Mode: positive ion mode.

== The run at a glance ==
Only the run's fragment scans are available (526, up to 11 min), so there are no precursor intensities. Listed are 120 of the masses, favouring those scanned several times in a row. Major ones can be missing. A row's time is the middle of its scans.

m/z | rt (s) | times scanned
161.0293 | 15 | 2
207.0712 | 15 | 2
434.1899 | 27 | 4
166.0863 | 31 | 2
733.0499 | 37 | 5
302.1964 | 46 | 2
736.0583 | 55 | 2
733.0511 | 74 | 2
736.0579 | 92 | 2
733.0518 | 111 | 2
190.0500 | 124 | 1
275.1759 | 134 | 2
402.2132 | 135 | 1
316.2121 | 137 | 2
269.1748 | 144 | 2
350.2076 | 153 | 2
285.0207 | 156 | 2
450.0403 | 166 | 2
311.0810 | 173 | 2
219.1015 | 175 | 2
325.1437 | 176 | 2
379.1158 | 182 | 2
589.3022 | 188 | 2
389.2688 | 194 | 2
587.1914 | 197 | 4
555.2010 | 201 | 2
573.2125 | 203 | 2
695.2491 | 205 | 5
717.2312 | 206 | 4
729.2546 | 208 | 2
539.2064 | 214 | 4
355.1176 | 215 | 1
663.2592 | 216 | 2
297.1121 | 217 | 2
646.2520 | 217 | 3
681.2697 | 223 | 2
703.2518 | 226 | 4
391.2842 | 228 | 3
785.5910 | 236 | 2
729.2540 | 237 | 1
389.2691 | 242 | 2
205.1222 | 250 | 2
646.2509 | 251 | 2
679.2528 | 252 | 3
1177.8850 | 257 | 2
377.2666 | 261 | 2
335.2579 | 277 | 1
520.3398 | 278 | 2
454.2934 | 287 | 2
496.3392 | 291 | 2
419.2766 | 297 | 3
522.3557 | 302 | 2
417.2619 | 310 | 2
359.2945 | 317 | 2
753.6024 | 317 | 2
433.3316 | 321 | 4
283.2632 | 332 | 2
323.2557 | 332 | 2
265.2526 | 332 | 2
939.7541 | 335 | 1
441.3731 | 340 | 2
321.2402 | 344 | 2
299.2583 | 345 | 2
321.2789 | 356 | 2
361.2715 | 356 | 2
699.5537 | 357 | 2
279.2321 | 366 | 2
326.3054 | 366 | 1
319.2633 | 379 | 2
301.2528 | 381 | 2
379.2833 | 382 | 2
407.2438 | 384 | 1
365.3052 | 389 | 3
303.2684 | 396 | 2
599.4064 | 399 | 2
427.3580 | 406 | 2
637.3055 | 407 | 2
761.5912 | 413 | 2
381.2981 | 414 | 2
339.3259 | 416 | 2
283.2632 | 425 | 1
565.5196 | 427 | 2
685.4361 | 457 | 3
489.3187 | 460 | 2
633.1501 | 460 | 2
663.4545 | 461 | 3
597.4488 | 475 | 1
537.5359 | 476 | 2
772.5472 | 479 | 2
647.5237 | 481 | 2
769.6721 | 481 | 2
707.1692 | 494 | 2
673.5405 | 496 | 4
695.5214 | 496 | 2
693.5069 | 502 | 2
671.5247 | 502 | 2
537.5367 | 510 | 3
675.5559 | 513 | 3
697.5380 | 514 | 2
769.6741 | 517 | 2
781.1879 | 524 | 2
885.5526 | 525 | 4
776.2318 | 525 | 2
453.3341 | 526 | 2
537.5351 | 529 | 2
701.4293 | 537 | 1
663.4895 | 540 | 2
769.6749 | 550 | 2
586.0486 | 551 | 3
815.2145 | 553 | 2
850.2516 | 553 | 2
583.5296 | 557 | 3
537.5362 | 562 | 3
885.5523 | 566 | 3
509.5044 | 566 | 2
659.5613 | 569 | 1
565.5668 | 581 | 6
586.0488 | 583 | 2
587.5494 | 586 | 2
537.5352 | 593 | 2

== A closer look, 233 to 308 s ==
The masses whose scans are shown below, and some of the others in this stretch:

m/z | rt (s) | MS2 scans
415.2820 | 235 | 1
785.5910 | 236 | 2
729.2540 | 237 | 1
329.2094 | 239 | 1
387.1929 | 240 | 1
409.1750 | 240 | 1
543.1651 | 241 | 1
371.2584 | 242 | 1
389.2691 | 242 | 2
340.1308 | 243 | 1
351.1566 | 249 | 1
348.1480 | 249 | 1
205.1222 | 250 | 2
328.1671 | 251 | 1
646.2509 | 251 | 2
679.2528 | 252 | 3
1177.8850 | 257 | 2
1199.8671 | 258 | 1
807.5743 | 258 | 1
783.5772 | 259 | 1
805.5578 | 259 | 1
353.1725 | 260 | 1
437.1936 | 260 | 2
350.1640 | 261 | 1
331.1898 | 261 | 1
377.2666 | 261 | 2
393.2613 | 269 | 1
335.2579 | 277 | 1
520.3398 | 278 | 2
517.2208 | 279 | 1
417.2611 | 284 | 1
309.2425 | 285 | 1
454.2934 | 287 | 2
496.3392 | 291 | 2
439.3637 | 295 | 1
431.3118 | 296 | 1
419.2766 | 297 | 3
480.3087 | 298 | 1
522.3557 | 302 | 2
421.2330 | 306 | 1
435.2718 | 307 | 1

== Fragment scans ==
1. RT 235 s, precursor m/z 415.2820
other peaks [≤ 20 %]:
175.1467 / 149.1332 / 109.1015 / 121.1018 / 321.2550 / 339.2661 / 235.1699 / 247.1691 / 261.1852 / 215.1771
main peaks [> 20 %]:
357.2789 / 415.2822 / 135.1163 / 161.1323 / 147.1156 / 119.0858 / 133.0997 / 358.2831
[M+Na]+ of C24H40O4: ChenoDeoxyCholic acid, CC(CCC(=O)O)C1CCC2C3C(O)CC4CC(O)CCC4(C)C3CCC12C, or an isomer much like it. Class: Steroids and steroid derivatives.
Peak assignments: m/z 415.2822 precursor; m/z 357.2789 C24H37O2+; m/z 339.2661 C22H36NaO+ (loss of C2H4O3); m/z 261.1852 C17H25O2+; m/z 247.1691 C16H23O2+; m/z 235.1699 C15H23O2+; m/z 161.1323 C12H17+; m/z 149.1332 C11H17+; m/z 135.1163 C10H15+; m/z 121.1018 C9H13+; m/z 119.0858 C9H11+; m/z 109.1015 C8H13+

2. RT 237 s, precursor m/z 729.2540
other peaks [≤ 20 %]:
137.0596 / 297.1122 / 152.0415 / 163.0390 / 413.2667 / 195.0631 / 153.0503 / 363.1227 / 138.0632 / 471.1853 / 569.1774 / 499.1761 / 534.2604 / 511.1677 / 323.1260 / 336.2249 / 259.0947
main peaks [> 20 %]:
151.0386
Likely formula C40H40O13 ([M+H]+, ion C40H41O13+).
Peak assignments: m/z 297.1122 C18H17O4+; m/z 163.0390 C9H7O3+; m/z 151.0386 C8H7O3+; m/z 137.0596 C8H9O2+

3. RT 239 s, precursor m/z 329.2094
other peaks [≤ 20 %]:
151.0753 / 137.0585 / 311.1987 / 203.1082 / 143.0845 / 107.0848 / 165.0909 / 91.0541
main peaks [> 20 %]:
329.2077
Ion formula probably C19H30NaO3+. A better scan would help confirm this.
Peak assignments: m/z 329.2077 precursor; m/z 311.1987 C19H28NaO2+ (loss of H2O); m/z 165.0909 C10H13O2+; m/z 151.0753 C9H11O2+; m/z 143.0845 C11H11+; m/z 107.0848 C8H11+; m/z 91.0541 C7H7+
Possible structures for C19H30O3 [M+Na]+ (probability): 8-Paradol, CCCCCCCCCC(=O)CCc1ccc(O)c(OC)c1 (0.21); none of these (0.79)

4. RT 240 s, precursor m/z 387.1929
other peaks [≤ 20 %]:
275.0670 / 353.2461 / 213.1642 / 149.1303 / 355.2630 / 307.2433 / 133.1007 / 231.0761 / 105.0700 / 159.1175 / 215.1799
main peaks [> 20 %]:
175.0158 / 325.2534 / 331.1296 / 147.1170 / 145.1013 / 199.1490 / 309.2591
Ion formula probably C21H27N2O5+. A better scan would help confirm this. Much of the strong signal is not assigned to this ion.

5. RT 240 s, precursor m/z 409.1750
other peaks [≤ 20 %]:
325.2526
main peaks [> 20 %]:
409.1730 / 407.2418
Ion formula probably C21H26N2NaO5+. Another ion of the same compound would help confirm this.

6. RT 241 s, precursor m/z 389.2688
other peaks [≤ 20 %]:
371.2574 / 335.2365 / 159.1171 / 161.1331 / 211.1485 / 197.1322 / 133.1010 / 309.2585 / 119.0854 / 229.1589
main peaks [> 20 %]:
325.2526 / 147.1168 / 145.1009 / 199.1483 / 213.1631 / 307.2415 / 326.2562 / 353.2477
Composition C24H37O4+; not identified further. Class: Steroids and steroid derivatives.
Peak assignments: m/z 371.2574 C24H35O3+ (loss of H2O); m/z 353.2477 C24H33O2+ (loss of 2 H2O); m/z 335.2365 C24H31O+ (loss of 3 H2O); m/z 325.2526 C23H33O+ (loss of CH2O2 + H2O); m/z 309.2585 C23H33+ (loss of CH4O4); m/z 307.2415 C23H31+; m/z 229.1589 C16H21O+; m/z 213.1631 C16H21+; m/z 211.1485 C16H19+; m/z 199.1483 C15H19+; m/z 197.1322 C15H17+; m/z 161.1331 C12H17+; m/z 159.1171 C12H15+; m/z 147.1168 C11H15+; m/z 145.1009 C11H13+; m/z 133.1010 C10H13+; m/z 119.0854 C9H11+

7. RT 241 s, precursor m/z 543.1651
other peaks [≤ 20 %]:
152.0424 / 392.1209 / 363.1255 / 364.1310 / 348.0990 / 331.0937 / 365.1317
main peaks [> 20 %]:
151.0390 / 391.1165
Ion formula probably C31H27O9+.
Peak assignments: m/z 391.1165 C23H19O6+; m/z 151.0390 C8H7O3+

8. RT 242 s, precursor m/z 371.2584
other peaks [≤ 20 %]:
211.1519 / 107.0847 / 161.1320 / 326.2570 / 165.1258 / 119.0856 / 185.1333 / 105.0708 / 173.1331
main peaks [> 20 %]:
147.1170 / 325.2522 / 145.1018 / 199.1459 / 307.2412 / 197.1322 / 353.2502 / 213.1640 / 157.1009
Composition C24H35O3+; not identified further. Class: Steroids and steroid derivatives.
Peak assignments: m/z 325.2522 C23H33O+ (loss of CH2O2); m/z 307.2412 C23H31+ (loss of CH2O2 + H2O); m/z 213.1640 C16H21+; m/z 197.1322 C15H17+; m/z 185.1333 C14H17+; m/z 173.1331 C13H17+; m/z 161.1320 C12H17+; m/z 157.1009 C12H13+; m/z 147.1170 C11H15+; m/z 145.1018 C11H13+; m/z 119.0856 C9H11+; m/z 107.0847 C8H11+; m/z 105.0708 C8H9+
Possible structures for C24H34O3 [M+H]+ (probability): CC(CCC(=O)O)C1CCC2C3C=CC4C=CCCC4(C)C3CC(=O)C12C (in silico) (0.10); 3-Oxo-5beta-chola-8(14),11-dien-24-oic Acid, CC(CCC(=O)O)C1CCC2=C3CCC4CC(=O)CCC4(C)C3C=CC21C (0.04); none of these (0.86)

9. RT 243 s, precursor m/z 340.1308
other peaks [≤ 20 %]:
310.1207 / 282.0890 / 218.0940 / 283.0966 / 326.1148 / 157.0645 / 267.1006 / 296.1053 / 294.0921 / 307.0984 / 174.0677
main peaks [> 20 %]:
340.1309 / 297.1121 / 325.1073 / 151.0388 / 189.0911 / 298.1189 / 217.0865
Probably not a sample metabolite as such: calcium adduct ion, CaC14H24N2O5+.

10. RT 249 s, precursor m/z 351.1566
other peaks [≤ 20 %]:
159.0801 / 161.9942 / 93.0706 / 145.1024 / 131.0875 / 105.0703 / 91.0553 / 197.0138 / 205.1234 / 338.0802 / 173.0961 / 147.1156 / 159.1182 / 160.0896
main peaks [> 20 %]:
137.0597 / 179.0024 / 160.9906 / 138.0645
Likely formula C20H24O4 ([M+Na]+, ion C20H24NaO4+).
Peak assignments: m/z 173.0961 C12H13O+; m/z 159.0801 C11H11O+; m/z 137.0597 C8H9O2+; m/z 105.0703 C8H9+; m/z 93.0706 C7H9+
Possible structures for C20H24O4 [M+Na]+ (probability): Guaiacin, COc1cc(C2c3cc(O)c(OC)cc3CC(C)C2C)ccc1O (0.16); Dihydrodehydrodiisoeugenol, CCCc1cc(OC)c2c(c1)C(C)C(c1ccc(O)c(OC)c1)O2 (0.05); none of these (0.79)

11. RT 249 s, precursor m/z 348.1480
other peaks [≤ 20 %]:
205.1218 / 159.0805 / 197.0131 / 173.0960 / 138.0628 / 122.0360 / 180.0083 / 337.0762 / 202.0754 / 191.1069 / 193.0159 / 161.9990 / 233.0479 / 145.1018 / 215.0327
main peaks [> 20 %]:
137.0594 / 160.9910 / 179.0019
Probably not a sample metabolite as such: calcium adduct ion, CaC17H26NO4+.

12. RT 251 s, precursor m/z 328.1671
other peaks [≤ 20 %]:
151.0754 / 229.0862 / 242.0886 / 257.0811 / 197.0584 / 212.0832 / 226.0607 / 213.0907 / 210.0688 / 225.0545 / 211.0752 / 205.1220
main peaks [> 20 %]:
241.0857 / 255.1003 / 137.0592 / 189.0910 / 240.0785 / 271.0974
Probably not a sample metabolite as such: calcium adduct ion, CaC14H28N2O4+.

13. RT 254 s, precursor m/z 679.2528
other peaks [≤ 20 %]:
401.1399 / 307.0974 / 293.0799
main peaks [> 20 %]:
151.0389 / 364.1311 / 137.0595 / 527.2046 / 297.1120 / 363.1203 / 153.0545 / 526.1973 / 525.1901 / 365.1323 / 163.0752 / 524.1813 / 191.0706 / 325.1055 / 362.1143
Small ions: 153.0545 C8H9O3+.

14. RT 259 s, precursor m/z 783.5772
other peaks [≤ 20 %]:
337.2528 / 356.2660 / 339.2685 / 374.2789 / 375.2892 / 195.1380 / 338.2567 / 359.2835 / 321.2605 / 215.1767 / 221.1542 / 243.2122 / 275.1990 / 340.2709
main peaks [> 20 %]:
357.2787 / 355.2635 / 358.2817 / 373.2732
Tentatively CC(CCC(=O)O)C1CCC2C3C(O)CC4CC(OC(=O)CCC(C)C5CCC6C7C(O)CC8CC(O)CCC8(C)C7CC(O)C56C)CCC4(C)C3CCC12C or a related isomer (C48H78O8, [M+H]+).
Peak assignments: m/z 373.2732 C24H37O3+; m/z 357.2787 C24H37O2+; m/z 355.2635 C24H35O2+; m/z 339.2685 C24H35O+; m/z 337.2528 C24H33O+
Possible structures for C48H78O8 [M+H]+ (probability): CC(CCC(=O)O)C1CCC2C3C(O)CC4CC(OC(=O)CCC(C)C5CCC6C7C(O)CC8CC(O)CCC8(C)C7CC(O)C56C)CCC4(C)C3CCC12C (0.37); CC(CCC(=O)OC1CCC2(C)C(C1)CC(O)C1C2CC(O)C2(C)C(C(C)CCC(=O)O)CCC12)C1CCC2C3CCC4CC(O)CCC4(C)C3CC(O)C12C (0.10); CC(CCC(=O)OC1CCC2(C)C(C1)CC(O)C1C2CC(O)C2(C)C(C(C)CCC(=O)O)CCC12)C1CCC2C3C(O)CC4CC(O)CCC4(C)C3CCC12C (0.07); none of these (0.46)

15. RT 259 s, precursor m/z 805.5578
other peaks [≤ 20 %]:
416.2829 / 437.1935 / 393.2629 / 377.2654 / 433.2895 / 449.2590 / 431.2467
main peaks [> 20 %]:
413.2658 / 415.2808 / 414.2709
Elutes with scan 14, and the two masses fit one molecule, C48H78O8, as [M+H]+ there and [M+Na]+ here. Tentatively CC(CCC(=O)O)C1CCC2C3C(O)CC4CC(OC(=O)CCC(C)C5CCC6C7C(O)CC8CC(O)CCC8(C)C7CC(O)C56C)CCC4(C)C3CCC12C or a related isomer (C48H78O8, [M+Na]+). Another ion of the same compound would help confirm this.
Peak assignments: m/z 437.1935 C24H30NaO6+; m/z 415.2808 C24H40NaO4+; m/z 413.2658 C24H38NaO4+

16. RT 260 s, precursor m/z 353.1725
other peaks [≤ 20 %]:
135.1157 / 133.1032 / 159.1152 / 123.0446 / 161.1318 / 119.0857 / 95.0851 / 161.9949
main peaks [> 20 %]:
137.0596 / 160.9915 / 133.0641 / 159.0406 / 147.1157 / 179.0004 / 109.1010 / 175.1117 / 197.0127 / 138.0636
Likely formula C20H26O4 ([M+Na]+, ion C20H26NaO4+). Class: Dibenzylbutane lignans.
Peak assignments: m/z 175.1117 C12H15O+; m/z 161.1318 C12H17+; m/z 137.0596 C8H9O2+; m/z 133.0641 C9H9O+; m/z 123.0446 C7H7O2+; m/z 119.0857 C9H11+; m/z 109.1010 C8H13+; m/z 95.0851 C7H11+
Possible structures for C20H26O4 [M+Na]+ (probability): dihydroguaiaretic acid, COc1cc(CC(C)C(C)Cc2ccc(O)c(OC)c2)ccc1O (0.47); none of these (0.53)

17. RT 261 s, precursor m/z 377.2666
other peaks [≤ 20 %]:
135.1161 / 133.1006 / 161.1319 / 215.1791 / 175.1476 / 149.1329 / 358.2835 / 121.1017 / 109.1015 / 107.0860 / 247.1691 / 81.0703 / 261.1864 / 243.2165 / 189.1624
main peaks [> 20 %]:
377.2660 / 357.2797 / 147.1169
Small ions: 161.1319 C12H17+, 149.1329 C11H17+, 147.1169 C11H15+, 121.1017 C9H13+, 109.1015 C8H13+, 107.0860 C8H11+, 81.0703 C6H9+.

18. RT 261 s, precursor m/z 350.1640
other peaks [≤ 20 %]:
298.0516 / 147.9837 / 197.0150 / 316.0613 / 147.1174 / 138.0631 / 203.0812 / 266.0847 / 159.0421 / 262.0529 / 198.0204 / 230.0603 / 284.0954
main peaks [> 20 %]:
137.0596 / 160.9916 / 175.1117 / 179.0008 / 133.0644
Small ions: 133.0644 C9H9O+.

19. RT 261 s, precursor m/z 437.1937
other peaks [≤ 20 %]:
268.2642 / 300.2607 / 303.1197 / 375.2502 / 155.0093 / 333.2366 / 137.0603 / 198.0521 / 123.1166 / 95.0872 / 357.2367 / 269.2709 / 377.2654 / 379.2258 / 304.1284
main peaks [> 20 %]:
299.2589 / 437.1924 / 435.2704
Ion formula probably C24H30NaO6+. A better scan would help confirm this. Much of the strong signal is not assigned to this ion.

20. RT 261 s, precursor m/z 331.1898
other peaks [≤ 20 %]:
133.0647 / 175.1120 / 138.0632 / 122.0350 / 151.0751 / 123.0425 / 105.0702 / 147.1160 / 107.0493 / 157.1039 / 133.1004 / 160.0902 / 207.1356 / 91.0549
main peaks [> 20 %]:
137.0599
Comes out with scan 16, and together they fit one molecule, C20H26O4, as [M+Na]+ there and [M+H]+ here. Likely dihydroguaiaretic acid, COc1cc(CC(C)C(C)Cc2ccc(O)c(OC)c2)ccc1O (C20H26O4, [M+H]+). Class: Dibenzylbutane lignans.
Peak assignments: m/z 175.1120 C12H15O+; m/z 137.0599 C8H9O2+; m/z 133.0647 C9H9O+
Possible structures for C20H26O4 [M+H]+ (probability): dihydroguaiaretic acid, COc1cc(CC(C)C(C)Cc2ccc(O)c(OC)c2)ccc1O (0.73); none of these (0.27)

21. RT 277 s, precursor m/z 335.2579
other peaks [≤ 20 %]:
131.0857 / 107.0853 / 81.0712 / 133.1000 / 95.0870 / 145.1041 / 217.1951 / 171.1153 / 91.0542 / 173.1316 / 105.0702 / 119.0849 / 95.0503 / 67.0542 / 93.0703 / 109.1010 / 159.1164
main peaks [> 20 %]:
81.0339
Likely formula C21H34O3 ([M+H]+, ion C21H35O3+).
Peak assignments: m/z 217.1951 C16H25+; m/z 173.1316 C13H17+; m/z 159.1164 C12H15+; m/z 131.0857 C10H11+; m/z 119.0849 C9H11+; m/z 109.1010 C8H13+; m/z 107.0853 C8H11+; m/z 105.0702 C8H9+; m/z 93.0703 C7H9+; m/z 91.0542 C7H7+; m/z 81.0339 C5H5O+; m/z 67.0542 C5H7+

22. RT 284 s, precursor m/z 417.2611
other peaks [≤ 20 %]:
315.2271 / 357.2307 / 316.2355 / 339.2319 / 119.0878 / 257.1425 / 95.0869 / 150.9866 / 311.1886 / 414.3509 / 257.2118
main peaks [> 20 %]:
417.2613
Ion formula probably C23H38NaO5+. A better scan would help confirm this.

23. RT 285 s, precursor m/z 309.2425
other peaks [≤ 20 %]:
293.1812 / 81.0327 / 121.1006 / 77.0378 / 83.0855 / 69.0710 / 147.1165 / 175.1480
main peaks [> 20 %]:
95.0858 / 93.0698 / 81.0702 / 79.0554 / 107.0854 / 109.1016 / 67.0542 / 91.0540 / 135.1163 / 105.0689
Composition C19H33O3+; not identified further.
Peak assignments: m/z 175.1480 C13H19+; m/z 147.1165 C11H15+; m/z 135.1163 C10H15+; m/z 121.1006 C9H13+; m/z 109.1016 C8H13+; m/z 107.0854 C8H11+; m/z 105.0689 C8H9+; m/z 95.0858 C7H11+; m/z 93.0698 C7H9+; m/z 91.0540 C7H7+; m/z 83.0855 C6H11+; m/z 81.0702 C6H9+; m/z 81.0327 C5H5O+; m/z 77.0378 C6H5+; m/z 67.0542 C5H7+
Possible structures for C19H34O4 [M+H-H2O]+ (probability): Avocadyne Acetate, C#CCCCCCCCCCCCC(O)CC(O)COC(C)=O (0.11); none of these (0.89)

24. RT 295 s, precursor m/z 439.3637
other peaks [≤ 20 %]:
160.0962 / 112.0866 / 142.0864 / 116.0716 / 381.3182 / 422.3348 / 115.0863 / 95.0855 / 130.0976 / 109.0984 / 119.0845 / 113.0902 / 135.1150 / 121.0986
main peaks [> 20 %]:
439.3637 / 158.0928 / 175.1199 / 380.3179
Likely formula C24H46N4O3 ([M+H]+, ion C24H47N4O3+). Class: Carboxylic acids and derivatives.
Peak assignments: m/z 439.3637 precursor; m/z 160.0962 C7H14NO3+; m/z 158.0928 C6H12N3O2+; m/z 142.0864 C7H12NO2+; m/z 130.0976 C5H12N3O+; m/z 119.0845 C9H11+; m/z 115.0863 C5H11N2O+; m/z 112.0866 C5H10N3+; m/z 95.0855 C7H11+

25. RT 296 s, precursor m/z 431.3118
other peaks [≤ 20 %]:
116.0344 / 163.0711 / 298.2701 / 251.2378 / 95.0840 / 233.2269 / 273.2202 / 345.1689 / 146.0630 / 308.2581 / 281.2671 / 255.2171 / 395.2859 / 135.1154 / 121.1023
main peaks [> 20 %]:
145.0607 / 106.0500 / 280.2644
Tentatively N-3-hydroxy-13-methyl-hexadecanoyl glycyl-serine, CC(C)CCCCCCCCCCCC(O)CC(=O)NCC(=O)NC(CO)C(=O)O or a related isomer (C22H42N2O6, [M+H]+). Class: Carboxylic acids and derivatives.
Peak assignments: m/z 308.2581 C19H34NO2+; m/z 251.2378 C17H31O+; m/z 233.2269 C17H29+; m/z 163.0711 C5H11N2O4+; m/z 145.0607 C5H9N2O3+; m/z 116.0344 C4H6NO3+; m/z 106.0500 C3H8NO3+

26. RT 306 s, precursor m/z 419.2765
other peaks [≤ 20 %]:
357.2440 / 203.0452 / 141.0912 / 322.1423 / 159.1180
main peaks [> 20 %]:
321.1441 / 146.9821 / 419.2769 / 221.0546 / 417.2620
Ion formula probably C23H40NaO5+. A better scan would help confirm this. Much of the strong signal is not assigned to this ion.

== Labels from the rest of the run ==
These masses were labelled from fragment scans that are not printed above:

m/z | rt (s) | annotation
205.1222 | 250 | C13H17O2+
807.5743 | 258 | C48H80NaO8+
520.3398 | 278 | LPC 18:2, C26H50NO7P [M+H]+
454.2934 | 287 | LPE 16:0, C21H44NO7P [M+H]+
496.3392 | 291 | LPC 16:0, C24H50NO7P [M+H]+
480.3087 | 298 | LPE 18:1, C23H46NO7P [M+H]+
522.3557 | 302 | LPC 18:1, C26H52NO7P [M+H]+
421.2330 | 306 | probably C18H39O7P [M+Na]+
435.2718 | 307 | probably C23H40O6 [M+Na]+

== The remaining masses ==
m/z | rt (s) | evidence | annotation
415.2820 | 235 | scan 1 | ChenoDeoxyCholic acid or an isomer, C24H40O4 [M+Na]+
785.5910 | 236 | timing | probably [2M+H]+ of the molecule that gives 415.2820 (ChenoDeoxyCholic acid or an isomer)
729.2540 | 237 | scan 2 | probably C40H40O13 [M+H]+
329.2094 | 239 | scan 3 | tentatively C19H30NaO3+
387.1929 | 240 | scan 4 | tentatively C21H27N2O5+ (the spectrum may be mixed)
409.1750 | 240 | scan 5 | tentatively C21H26N2NaO5+
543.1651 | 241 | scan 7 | tentatively C31H27O9+
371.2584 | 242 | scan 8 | C24H35O3+
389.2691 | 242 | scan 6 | C24H37O4+
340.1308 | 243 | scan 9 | probably a calcium adduct ion
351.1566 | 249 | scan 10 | probably C20H24O4 [M+Na]+
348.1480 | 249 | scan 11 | probably a calcium adduct ion
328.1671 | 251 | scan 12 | probably a calcium adduct ion
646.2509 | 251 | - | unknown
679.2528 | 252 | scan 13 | unknown
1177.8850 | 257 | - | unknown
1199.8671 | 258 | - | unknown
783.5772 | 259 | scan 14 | tentatively CC(CCC(=O)O)C1CCC2C3C(O)CC4CC(OC(=O)CCC(C)C5CCC6C7C(O)CC8CC(O)CCC8(C)C7CC(O)C56C)CCC4(C)C3CCC12C or an isomer, C48H78O8 [M+H]+
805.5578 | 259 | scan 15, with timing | probably [M+Na]+ of the molecule that gives 783.5772 (C48H78O8)
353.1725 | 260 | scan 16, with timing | probably [M+Na]+ of the molecule that gives 331.1898 (likely dihydroguaiaretic acid)
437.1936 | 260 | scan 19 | tentatively C24H30NaO6+ (the spectrum may be mixed)
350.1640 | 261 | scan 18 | unknown
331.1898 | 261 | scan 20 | likely dihydroguaiaretic acid, C20H26O4 [M+H]+
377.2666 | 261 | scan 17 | unknown
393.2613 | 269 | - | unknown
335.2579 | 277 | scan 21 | probably C21H34O3 [M+H]+
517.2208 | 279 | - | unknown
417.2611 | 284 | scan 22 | tentatively C23H38NaO5+
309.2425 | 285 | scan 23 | C19H33O3+
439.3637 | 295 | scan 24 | probably C24H46N4O3 [M+H]+
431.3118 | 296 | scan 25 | tentatively N-3-hydroxy-13-methyl-hexadecanoyl glycyl-serine or an isomer, C22H42N2O6 [M+H]+
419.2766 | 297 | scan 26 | tentatively C23H40NaO5+ (the spectrum may be mixed)

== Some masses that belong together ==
- At 235 s, 2 masses probably come from one molecule, ChenoDeoxyCholic acid or an isomer (C24H40O4): 415.2820 [M+Na]+ and 785.5910 [2M+H]+.
- At 259 s, 2 masses probably come from one molecule, tentatively CC(CCC(=O)O)C1CCC2C3C(O)CC4CC(OC(=O)CCC(C)C5CCC6C7C(O)CC8CC(O)CCC8(C)C7CC(O)C56C)CCC4(C)C3CCC12C or an isomer (C48H78O8): 783.5772 [M+H]+ and 805.5578 [M+Na]+.
- At 261 s, 2 masses probably come from one molecule, likely dihydroguaiaretic acid (C20H26O4): 331.1898 [M+H]+ and 353.1725 [M+Na]+.